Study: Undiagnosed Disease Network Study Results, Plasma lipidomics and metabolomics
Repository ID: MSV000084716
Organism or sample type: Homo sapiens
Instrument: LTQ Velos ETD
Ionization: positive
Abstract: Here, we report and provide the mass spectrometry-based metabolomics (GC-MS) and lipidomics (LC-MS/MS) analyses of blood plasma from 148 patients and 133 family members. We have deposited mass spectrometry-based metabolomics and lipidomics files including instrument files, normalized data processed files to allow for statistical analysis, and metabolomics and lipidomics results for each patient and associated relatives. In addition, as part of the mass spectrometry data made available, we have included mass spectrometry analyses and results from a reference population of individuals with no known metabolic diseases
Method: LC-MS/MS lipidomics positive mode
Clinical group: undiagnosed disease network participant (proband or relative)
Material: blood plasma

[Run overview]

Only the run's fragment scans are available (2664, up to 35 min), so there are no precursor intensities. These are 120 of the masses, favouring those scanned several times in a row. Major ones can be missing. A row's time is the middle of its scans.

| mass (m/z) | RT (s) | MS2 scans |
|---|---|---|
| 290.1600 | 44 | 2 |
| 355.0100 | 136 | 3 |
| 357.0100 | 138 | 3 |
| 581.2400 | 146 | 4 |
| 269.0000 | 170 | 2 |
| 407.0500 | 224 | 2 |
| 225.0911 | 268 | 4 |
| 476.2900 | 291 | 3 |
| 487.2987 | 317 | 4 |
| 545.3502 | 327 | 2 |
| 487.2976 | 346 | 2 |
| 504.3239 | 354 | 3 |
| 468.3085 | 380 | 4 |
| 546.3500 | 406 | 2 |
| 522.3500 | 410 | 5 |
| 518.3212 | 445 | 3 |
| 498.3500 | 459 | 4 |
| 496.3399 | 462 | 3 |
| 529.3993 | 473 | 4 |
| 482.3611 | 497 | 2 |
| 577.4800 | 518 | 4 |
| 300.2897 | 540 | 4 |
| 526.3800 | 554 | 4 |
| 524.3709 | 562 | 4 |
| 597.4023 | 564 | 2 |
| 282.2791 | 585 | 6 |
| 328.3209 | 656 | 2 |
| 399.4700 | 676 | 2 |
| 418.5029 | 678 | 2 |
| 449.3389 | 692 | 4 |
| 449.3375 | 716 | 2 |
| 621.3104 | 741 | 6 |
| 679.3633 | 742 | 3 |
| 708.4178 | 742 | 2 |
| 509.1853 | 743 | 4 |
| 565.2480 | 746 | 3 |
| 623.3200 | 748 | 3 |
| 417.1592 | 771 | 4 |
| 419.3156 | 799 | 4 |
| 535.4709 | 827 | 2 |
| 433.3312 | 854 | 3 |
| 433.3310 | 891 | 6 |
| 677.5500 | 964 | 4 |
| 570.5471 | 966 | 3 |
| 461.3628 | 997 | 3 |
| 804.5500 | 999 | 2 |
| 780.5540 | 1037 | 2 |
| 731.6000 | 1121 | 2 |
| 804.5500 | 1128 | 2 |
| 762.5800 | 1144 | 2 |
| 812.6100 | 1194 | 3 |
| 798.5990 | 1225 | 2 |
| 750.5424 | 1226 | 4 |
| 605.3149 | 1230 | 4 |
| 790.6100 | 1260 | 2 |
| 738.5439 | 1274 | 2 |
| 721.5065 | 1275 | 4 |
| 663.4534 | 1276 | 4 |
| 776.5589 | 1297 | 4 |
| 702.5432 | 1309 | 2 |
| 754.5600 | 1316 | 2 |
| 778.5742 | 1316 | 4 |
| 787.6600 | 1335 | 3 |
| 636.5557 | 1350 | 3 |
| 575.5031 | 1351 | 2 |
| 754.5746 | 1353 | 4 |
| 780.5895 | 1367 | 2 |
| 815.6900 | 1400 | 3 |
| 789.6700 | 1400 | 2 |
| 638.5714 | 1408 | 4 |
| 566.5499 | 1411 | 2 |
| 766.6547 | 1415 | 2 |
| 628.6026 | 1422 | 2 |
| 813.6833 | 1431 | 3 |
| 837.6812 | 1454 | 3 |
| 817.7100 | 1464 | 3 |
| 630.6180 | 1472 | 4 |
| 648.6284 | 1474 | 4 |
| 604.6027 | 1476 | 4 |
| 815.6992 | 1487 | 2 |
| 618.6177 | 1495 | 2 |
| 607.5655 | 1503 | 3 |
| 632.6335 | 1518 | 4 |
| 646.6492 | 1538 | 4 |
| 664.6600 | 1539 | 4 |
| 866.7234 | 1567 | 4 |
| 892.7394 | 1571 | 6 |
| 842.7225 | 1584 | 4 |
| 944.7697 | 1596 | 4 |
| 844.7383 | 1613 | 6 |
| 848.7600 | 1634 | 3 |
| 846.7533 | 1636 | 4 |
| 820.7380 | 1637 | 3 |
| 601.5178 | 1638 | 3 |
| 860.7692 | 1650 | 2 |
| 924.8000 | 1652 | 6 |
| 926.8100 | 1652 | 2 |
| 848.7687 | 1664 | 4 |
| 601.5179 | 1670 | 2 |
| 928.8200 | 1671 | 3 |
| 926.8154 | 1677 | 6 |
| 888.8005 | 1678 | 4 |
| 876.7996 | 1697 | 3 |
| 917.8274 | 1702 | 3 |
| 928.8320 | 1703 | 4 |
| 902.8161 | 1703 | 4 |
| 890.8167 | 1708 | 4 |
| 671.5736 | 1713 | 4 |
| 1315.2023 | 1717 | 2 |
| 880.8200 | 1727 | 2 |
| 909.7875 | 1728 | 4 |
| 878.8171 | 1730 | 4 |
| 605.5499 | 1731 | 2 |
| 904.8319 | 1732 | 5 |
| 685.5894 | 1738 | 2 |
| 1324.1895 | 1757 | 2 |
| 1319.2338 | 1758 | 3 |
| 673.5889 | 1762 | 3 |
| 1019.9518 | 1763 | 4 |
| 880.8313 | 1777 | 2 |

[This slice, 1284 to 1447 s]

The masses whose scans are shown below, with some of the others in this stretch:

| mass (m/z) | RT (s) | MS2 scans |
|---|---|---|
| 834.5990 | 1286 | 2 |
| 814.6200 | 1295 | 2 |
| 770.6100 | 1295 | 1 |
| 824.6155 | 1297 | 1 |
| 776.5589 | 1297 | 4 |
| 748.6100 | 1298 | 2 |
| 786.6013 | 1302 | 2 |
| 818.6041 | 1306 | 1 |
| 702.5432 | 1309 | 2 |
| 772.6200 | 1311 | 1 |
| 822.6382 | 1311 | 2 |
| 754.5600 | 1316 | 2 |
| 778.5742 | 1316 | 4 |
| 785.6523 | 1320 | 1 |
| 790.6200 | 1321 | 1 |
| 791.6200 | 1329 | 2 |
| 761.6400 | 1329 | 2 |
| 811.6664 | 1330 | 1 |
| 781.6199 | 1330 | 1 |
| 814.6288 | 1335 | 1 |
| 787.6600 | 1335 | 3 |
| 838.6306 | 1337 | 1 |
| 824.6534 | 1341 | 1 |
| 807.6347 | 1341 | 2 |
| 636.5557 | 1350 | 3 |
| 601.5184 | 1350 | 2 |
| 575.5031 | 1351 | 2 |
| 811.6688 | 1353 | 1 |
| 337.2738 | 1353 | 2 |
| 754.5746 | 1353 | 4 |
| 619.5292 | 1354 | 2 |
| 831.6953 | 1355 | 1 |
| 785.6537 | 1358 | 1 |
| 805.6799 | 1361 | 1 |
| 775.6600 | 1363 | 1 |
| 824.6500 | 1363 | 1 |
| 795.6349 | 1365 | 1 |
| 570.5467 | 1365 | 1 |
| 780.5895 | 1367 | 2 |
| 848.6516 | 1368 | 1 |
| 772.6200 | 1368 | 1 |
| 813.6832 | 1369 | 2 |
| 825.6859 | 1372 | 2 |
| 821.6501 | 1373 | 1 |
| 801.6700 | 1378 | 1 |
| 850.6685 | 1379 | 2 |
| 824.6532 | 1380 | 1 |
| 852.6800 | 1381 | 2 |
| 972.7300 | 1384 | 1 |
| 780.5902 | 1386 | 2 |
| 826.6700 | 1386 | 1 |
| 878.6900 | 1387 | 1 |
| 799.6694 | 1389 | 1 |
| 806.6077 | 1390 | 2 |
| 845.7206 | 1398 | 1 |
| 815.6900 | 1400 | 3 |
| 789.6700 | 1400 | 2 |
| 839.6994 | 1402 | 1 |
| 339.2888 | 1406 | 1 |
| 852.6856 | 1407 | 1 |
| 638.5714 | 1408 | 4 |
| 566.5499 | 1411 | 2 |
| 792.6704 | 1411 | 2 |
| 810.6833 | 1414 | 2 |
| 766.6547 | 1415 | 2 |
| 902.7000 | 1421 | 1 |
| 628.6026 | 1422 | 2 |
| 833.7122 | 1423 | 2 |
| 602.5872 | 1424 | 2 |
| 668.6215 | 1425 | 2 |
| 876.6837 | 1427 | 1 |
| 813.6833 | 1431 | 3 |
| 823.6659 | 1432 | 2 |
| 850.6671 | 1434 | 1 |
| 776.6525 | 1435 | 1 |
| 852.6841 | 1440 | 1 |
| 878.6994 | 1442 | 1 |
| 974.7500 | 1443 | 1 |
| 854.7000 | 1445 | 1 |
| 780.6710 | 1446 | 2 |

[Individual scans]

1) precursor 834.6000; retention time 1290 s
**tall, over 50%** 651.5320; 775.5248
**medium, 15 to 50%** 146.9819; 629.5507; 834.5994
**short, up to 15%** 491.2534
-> Best ion formula, uncertain: C46H86NNaO8P+. Confidence 0.59.
Peak assignments: 146.9819: C2H5NaO4P+; 775.5248: C43H77NaO8P+ (C3H9N lost); 834.5994: C46H86NNaO8P+ precursor

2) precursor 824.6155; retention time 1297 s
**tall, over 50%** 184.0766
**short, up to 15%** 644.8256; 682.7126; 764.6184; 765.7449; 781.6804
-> Ion C47H87NO8P+, likely [M+H]+ of C47H86NO8P; structure open. Confidence 1.00. Likely class: Glycerophospholipids.
Peak assignments: 184.0766: C12H10NO+

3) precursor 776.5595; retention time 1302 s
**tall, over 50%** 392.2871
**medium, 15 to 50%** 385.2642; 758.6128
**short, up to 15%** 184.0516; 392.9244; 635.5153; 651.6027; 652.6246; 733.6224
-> Best ion formula, uncertain: C45H79NO7P+.

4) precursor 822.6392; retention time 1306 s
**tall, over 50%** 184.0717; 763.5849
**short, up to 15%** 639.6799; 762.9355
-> Best ion formula, uncertain: C48H89NO7P+. A better scan would help confirm this.

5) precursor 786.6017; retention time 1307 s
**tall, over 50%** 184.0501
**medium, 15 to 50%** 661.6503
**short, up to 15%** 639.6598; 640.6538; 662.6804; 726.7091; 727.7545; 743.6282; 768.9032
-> Best ion formula, uncertain: C44H85NO8P+. Confidence 0.68.

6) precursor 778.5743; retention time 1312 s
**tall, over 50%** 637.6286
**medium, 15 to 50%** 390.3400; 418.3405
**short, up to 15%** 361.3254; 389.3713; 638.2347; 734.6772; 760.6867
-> The ion is C45H81NO7P+. A better scan would help confirm this. Much of the strong signal is not assigned to this ion.

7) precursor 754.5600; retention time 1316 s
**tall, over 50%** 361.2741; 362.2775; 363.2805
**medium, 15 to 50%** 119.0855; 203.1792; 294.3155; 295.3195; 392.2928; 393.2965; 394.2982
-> Small ions: 119.0855 C9H11+. Formula: undetermined. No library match.

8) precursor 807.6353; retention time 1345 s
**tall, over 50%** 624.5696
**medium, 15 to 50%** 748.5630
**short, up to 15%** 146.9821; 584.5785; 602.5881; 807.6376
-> Tentatively the lipid SM 40:2;O2 (C45H89N2O6P, [M+Na]+). Confidence 0.51.
Peak assignments: 146.9821: C2H5NaO4P+; 748.5630: C42H80NNaO6P+ (C3H9N lost); 807.6376: C45H89N2NaO6P+ precursor

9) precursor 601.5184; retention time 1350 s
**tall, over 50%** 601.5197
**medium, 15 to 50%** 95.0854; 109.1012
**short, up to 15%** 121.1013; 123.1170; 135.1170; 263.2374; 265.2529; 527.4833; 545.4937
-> Best ion formula, uncertain: C39H69O4+. Confidence 0.85.
Peak assignments: 95.0854: C7H11+; 109.1012: C8H13+; 121.1013: C9H13+; 123.1170: C9H15+; 135.1170: C10H15+; 263.2374: C18H31O+; 265.2529: C18H33O+; 527.4833: C36H63O2+ (C3H6O2 lost); 545.4937: C36H65O3+ (C3H4O lost); 601.5197: C39H69O4+ precursor

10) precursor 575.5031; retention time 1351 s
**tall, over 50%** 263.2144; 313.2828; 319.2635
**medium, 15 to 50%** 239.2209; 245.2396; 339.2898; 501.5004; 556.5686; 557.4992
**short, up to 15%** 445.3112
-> Best ion formula, uncertain: C37H67O4+.

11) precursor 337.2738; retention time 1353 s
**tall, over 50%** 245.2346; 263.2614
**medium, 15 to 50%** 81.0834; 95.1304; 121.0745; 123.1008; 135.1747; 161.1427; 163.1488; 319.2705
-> Best ion formula, uncertain: C21H37O3+. A better scan would help confirm this.

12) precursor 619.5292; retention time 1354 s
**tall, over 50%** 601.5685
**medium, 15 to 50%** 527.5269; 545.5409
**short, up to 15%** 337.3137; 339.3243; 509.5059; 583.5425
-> Reads as inorganic or metal-containing ion. Confidence 0.80.

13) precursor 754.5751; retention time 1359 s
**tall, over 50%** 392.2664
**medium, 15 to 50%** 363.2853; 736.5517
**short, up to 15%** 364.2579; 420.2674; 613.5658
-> Best ion formula, uncertain: C43H81NO7P+. A better scan would help confirm this.

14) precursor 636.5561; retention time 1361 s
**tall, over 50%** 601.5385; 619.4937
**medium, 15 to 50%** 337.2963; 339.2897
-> Best ion formula, uncertain: C39H74NO5+.

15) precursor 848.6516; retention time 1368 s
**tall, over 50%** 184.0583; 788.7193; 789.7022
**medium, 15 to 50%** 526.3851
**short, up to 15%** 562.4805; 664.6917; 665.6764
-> Best ion formula, uncertain: C50H91NO7P+. A better scan would help confirm this.

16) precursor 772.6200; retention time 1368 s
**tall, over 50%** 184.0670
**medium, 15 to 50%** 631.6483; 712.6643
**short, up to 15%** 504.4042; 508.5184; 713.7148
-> Best ion formula, uncertain: C44H87NO7P+. Much of the strong signal is not assigned to this ion.

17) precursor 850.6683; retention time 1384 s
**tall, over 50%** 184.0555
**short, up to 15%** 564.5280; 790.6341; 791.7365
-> Best ion formula, uncertain: C50H93NO7P+. A better scan would help confirm this. Much of the strong signal is not assigned to this ion.

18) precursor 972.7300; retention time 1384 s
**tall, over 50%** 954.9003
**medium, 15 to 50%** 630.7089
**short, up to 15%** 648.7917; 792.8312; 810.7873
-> Best ion formula, uncertain: C54H102NO13+. A better scan would help confirm this. Much of the strong signal is not assigned to this ion.

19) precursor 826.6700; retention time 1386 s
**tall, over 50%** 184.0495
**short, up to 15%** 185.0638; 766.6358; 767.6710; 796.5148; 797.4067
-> Best ion formula, uncertain: C48H93NO7P+. A better scan would help confirm this. Confidence 0.70.
Peak assignments: 767.6710: C47H92O5P+ (CHNO2 lost)

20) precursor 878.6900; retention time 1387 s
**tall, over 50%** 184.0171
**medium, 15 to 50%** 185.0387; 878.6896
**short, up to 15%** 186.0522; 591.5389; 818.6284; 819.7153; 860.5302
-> Best ion formula, uncertain: C52H95NO7P+. The selected precursor is its M+2 isotope peak.

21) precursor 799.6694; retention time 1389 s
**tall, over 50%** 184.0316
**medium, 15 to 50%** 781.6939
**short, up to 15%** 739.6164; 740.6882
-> Ion C46H92N2O6P+, likely [M+H]+ of C46H91N2O6P; structure open. A better scan would help confirm this. Confidence 0.75.

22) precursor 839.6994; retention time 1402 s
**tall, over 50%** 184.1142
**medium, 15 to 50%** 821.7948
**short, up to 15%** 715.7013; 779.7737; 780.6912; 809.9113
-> The ion is C49H96N2O6P+. A better scan would help confirm this.

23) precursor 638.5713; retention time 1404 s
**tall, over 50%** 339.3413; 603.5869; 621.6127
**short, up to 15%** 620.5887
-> The ion is C39H76NO5+. A better scan would help confirm this. Much of the strong signal is not assigned to this ion.

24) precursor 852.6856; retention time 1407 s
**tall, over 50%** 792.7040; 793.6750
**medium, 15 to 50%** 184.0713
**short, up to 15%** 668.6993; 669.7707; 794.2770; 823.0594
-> Best ion formula, uncertain: C50H95NO7P+. A better scan would help confirm this.

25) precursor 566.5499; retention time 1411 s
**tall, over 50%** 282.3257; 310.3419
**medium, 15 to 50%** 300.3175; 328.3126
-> Best ion formula, uncertain: C36H72NO3+. A better scan would help confirm this. Much of the strong signal is not assigned to this ion.

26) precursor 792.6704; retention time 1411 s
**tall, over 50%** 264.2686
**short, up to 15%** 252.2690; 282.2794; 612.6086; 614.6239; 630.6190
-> Likely the lipid HexCer 42:2;O2 (C48H91NO8, [M+H-H2O]+). Confidence 0.82.
Peak assignments: 252.2690: C17H34N+; 264.2686: C18H34N+; 282.2794: C18H36NO+; 614.6239: C42H80NO+

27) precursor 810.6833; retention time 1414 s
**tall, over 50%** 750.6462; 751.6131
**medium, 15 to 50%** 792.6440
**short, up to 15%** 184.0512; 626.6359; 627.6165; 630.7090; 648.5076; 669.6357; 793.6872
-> Best ion formula, uncertain: C48H92NO8+. A better scan would help confirm this.

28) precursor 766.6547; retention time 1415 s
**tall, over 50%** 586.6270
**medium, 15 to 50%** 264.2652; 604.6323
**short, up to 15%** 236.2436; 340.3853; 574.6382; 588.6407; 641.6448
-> Likely the lipid HexCer 40:1;O2 (C46H89NO8, [M+H-H2O]+). Confidence 0.72.
Peak assignments: 586.6270: C41H80N+

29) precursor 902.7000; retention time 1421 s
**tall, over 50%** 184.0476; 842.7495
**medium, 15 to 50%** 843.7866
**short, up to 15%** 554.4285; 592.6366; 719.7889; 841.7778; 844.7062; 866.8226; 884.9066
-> Best ion formula, uncertain: C54H97NO7P+. A better scan would help confirm this. Much of the strong signal is not assigned to this ion.

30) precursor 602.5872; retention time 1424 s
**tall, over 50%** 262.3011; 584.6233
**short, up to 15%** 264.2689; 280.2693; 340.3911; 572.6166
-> The ion is C40H76NO2+. A better scan would help confirm this. Much of the strong signal is not assigned to this ion.

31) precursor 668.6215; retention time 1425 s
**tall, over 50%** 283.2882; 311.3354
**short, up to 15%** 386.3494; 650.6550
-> Best ion formula, uncertain: C41H82NO5+. A better scan would help confirm this.

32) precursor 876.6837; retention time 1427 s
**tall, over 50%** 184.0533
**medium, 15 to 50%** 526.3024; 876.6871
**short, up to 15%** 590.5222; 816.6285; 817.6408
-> Best ion formula, uncertain: C52H95NO7P+. A better scan would help confirm this.

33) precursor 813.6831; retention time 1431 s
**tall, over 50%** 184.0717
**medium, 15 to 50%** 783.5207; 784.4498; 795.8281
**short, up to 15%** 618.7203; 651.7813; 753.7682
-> Best ion formula, uncertain: C47H94N2O6P+.

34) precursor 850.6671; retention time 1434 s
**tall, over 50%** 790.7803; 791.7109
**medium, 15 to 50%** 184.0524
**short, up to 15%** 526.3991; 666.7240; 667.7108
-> Best ion formula, uncertain: C50H93NO7P+. A better scan would help confirm this. Much of the strong signal is not assigned to this ion.

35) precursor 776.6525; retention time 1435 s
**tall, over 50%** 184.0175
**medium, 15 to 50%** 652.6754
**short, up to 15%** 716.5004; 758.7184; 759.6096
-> Best ion formula, uncertain: C44H91NO7P+. A better scan would help confirm this.

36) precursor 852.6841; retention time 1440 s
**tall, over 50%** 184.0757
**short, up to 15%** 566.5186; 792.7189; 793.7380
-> Likely the lipid PC O-42:4 (C50H94NO7P, [M+H]+). Confidence 0.82.
Peak assignments: 184.0757: C12H10NO+

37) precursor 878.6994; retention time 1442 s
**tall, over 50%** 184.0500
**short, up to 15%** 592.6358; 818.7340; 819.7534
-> Best ion formula, uncertain: C52H97NO7P+. A better scan would help confirm this. Confidence 0.77.

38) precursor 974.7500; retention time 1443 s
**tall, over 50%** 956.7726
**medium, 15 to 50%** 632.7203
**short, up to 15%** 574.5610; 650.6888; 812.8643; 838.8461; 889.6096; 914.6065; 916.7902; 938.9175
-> Best ion formula, uncertain: C54H104NO13+. A better scan would help confirm this. Much of the strong signal is not assigned to this ion.

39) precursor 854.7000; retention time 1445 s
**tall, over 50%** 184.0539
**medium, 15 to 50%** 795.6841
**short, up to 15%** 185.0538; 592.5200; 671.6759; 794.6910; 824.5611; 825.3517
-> Best ion formula, uncertain: C50H97NO7P+. A better scan would help confirm this.

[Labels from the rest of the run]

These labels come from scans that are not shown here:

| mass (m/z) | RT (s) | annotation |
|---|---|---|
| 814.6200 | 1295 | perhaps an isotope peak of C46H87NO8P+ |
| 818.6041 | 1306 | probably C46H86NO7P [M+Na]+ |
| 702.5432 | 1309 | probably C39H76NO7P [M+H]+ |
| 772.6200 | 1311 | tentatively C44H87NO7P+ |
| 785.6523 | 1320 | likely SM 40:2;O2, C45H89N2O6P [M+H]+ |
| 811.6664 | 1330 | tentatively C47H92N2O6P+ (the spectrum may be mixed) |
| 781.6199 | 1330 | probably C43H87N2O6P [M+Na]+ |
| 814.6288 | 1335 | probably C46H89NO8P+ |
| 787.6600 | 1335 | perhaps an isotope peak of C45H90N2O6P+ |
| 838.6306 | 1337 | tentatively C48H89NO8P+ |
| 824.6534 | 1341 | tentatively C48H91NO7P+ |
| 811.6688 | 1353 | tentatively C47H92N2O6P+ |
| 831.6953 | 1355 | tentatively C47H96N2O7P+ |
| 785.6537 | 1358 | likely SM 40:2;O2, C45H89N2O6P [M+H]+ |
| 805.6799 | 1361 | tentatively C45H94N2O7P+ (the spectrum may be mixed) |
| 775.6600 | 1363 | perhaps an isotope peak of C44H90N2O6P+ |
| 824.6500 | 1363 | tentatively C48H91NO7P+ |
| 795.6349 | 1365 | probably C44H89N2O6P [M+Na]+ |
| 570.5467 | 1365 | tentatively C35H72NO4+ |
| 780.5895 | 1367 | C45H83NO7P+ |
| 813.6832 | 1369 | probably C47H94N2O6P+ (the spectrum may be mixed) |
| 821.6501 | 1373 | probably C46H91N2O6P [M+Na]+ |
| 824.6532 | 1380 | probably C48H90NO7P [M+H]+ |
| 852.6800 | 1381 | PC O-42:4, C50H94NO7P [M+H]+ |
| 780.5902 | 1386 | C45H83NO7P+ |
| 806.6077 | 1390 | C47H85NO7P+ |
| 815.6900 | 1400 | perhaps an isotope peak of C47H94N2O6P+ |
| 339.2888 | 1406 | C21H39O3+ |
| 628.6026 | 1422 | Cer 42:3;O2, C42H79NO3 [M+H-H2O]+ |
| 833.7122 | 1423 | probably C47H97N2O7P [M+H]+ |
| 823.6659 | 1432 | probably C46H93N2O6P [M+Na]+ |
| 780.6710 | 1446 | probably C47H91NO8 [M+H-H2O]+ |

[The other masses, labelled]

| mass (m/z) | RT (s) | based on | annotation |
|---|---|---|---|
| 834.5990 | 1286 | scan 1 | tentatively C46H86NNaO8P+ |
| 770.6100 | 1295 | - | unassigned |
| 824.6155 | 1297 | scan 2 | probably C47H86NO8P [M+H]+ |
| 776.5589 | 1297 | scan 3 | tentatively C45H79NO7P+ |
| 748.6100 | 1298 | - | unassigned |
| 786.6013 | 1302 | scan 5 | tentatively C44H85NO8P+ |
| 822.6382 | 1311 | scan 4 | tentatively C48H89NO7P+ |
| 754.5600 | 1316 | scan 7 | unassigned |
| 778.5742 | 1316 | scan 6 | probably C45H81NO7P+ (the spectrum may be mixed) |
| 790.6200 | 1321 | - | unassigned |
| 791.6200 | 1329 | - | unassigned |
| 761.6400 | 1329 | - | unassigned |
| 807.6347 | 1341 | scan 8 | tentatively SM 40:2;O2, C45H89N2O6P [M+Na]+ |
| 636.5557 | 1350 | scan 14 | tentatively C39H74NO5+ |
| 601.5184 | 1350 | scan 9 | tentatively C39H69O4+ |
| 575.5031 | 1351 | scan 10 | tentatively C37H67O4+ |
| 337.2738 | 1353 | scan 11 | tentatively C21H37O3+ |
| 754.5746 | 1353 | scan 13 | tentatively C43H81NO7P+ |
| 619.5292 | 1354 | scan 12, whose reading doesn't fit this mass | unassigned |
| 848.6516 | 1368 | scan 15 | tentatively C50H91NO7P+ |
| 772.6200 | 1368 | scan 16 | tentatively C44H87NO7P+ (the spectrum may be mixed) |
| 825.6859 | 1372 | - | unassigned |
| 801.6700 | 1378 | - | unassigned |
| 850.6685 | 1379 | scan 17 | tentatively C50H93NO7P+ (the spectrum may be mixed) |
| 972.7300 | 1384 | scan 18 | tentatively C54H102NO13+ (the spectrum may be mixed) |
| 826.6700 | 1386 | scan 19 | tentatively C48H93NO7P+ |
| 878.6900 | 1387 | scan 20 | perhaps an isotope peak of C52H95NO7P+ |
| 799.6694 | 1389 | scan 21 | probably C46H91N2O6P [M+H]+ |
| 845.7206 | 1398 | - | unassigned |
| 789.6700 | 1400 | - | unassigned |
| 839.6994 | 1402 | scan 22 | probably C49H96N2O6P+ |
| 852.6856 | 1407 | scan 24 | tentatively C50H95NO7P+ |
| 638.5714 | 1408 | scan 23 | probably C39H76NO5+ (the spectrum may be mixed) |
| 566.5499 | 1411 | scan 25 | tentatively C36H72NO3+ (the spectrum may be mixed) |
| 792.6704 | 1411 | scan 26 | likely HexCer 42:2;O2, C48H91NO8 [M+H-H2O]+ |
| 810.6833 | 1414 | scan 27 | tentatively C48H92NO8+ |
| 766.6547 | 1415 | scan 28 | likely HexCer 40:1;O2, C46H89NO8 [M+H-H2O]+ |
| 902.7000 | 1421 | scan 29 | tentatively C54H97NO7P+ (the spectrum may be mixed) |
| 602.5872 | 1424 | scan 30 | probably C40H76NO2+ (the spectrum may be mixed) |
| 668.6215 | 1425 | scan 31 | tentatively C41H82NO5+ |
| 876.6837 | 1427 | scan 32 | tentatively C52H95NO7P+ |
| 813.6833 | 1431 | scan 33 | tentatively C47H94N2O6P+ |
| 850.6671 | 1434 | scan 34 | tentatively C50H93NO7P+ (the spectrum may be mixed) |
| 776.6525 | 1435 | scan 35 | tentatively C44H91NO7P+ |
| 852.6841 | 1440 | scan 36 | likely PC O-42:4, C50H94NO7P [M+H]+ |
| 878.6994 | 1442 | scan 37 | tentatively C52H97NO7P+ |
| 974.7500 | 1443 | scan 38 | tentatively C54H104NO13+ (the spectrum may be mixed) |
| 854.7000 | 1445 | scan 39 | tentatively C50H97NO7P+ |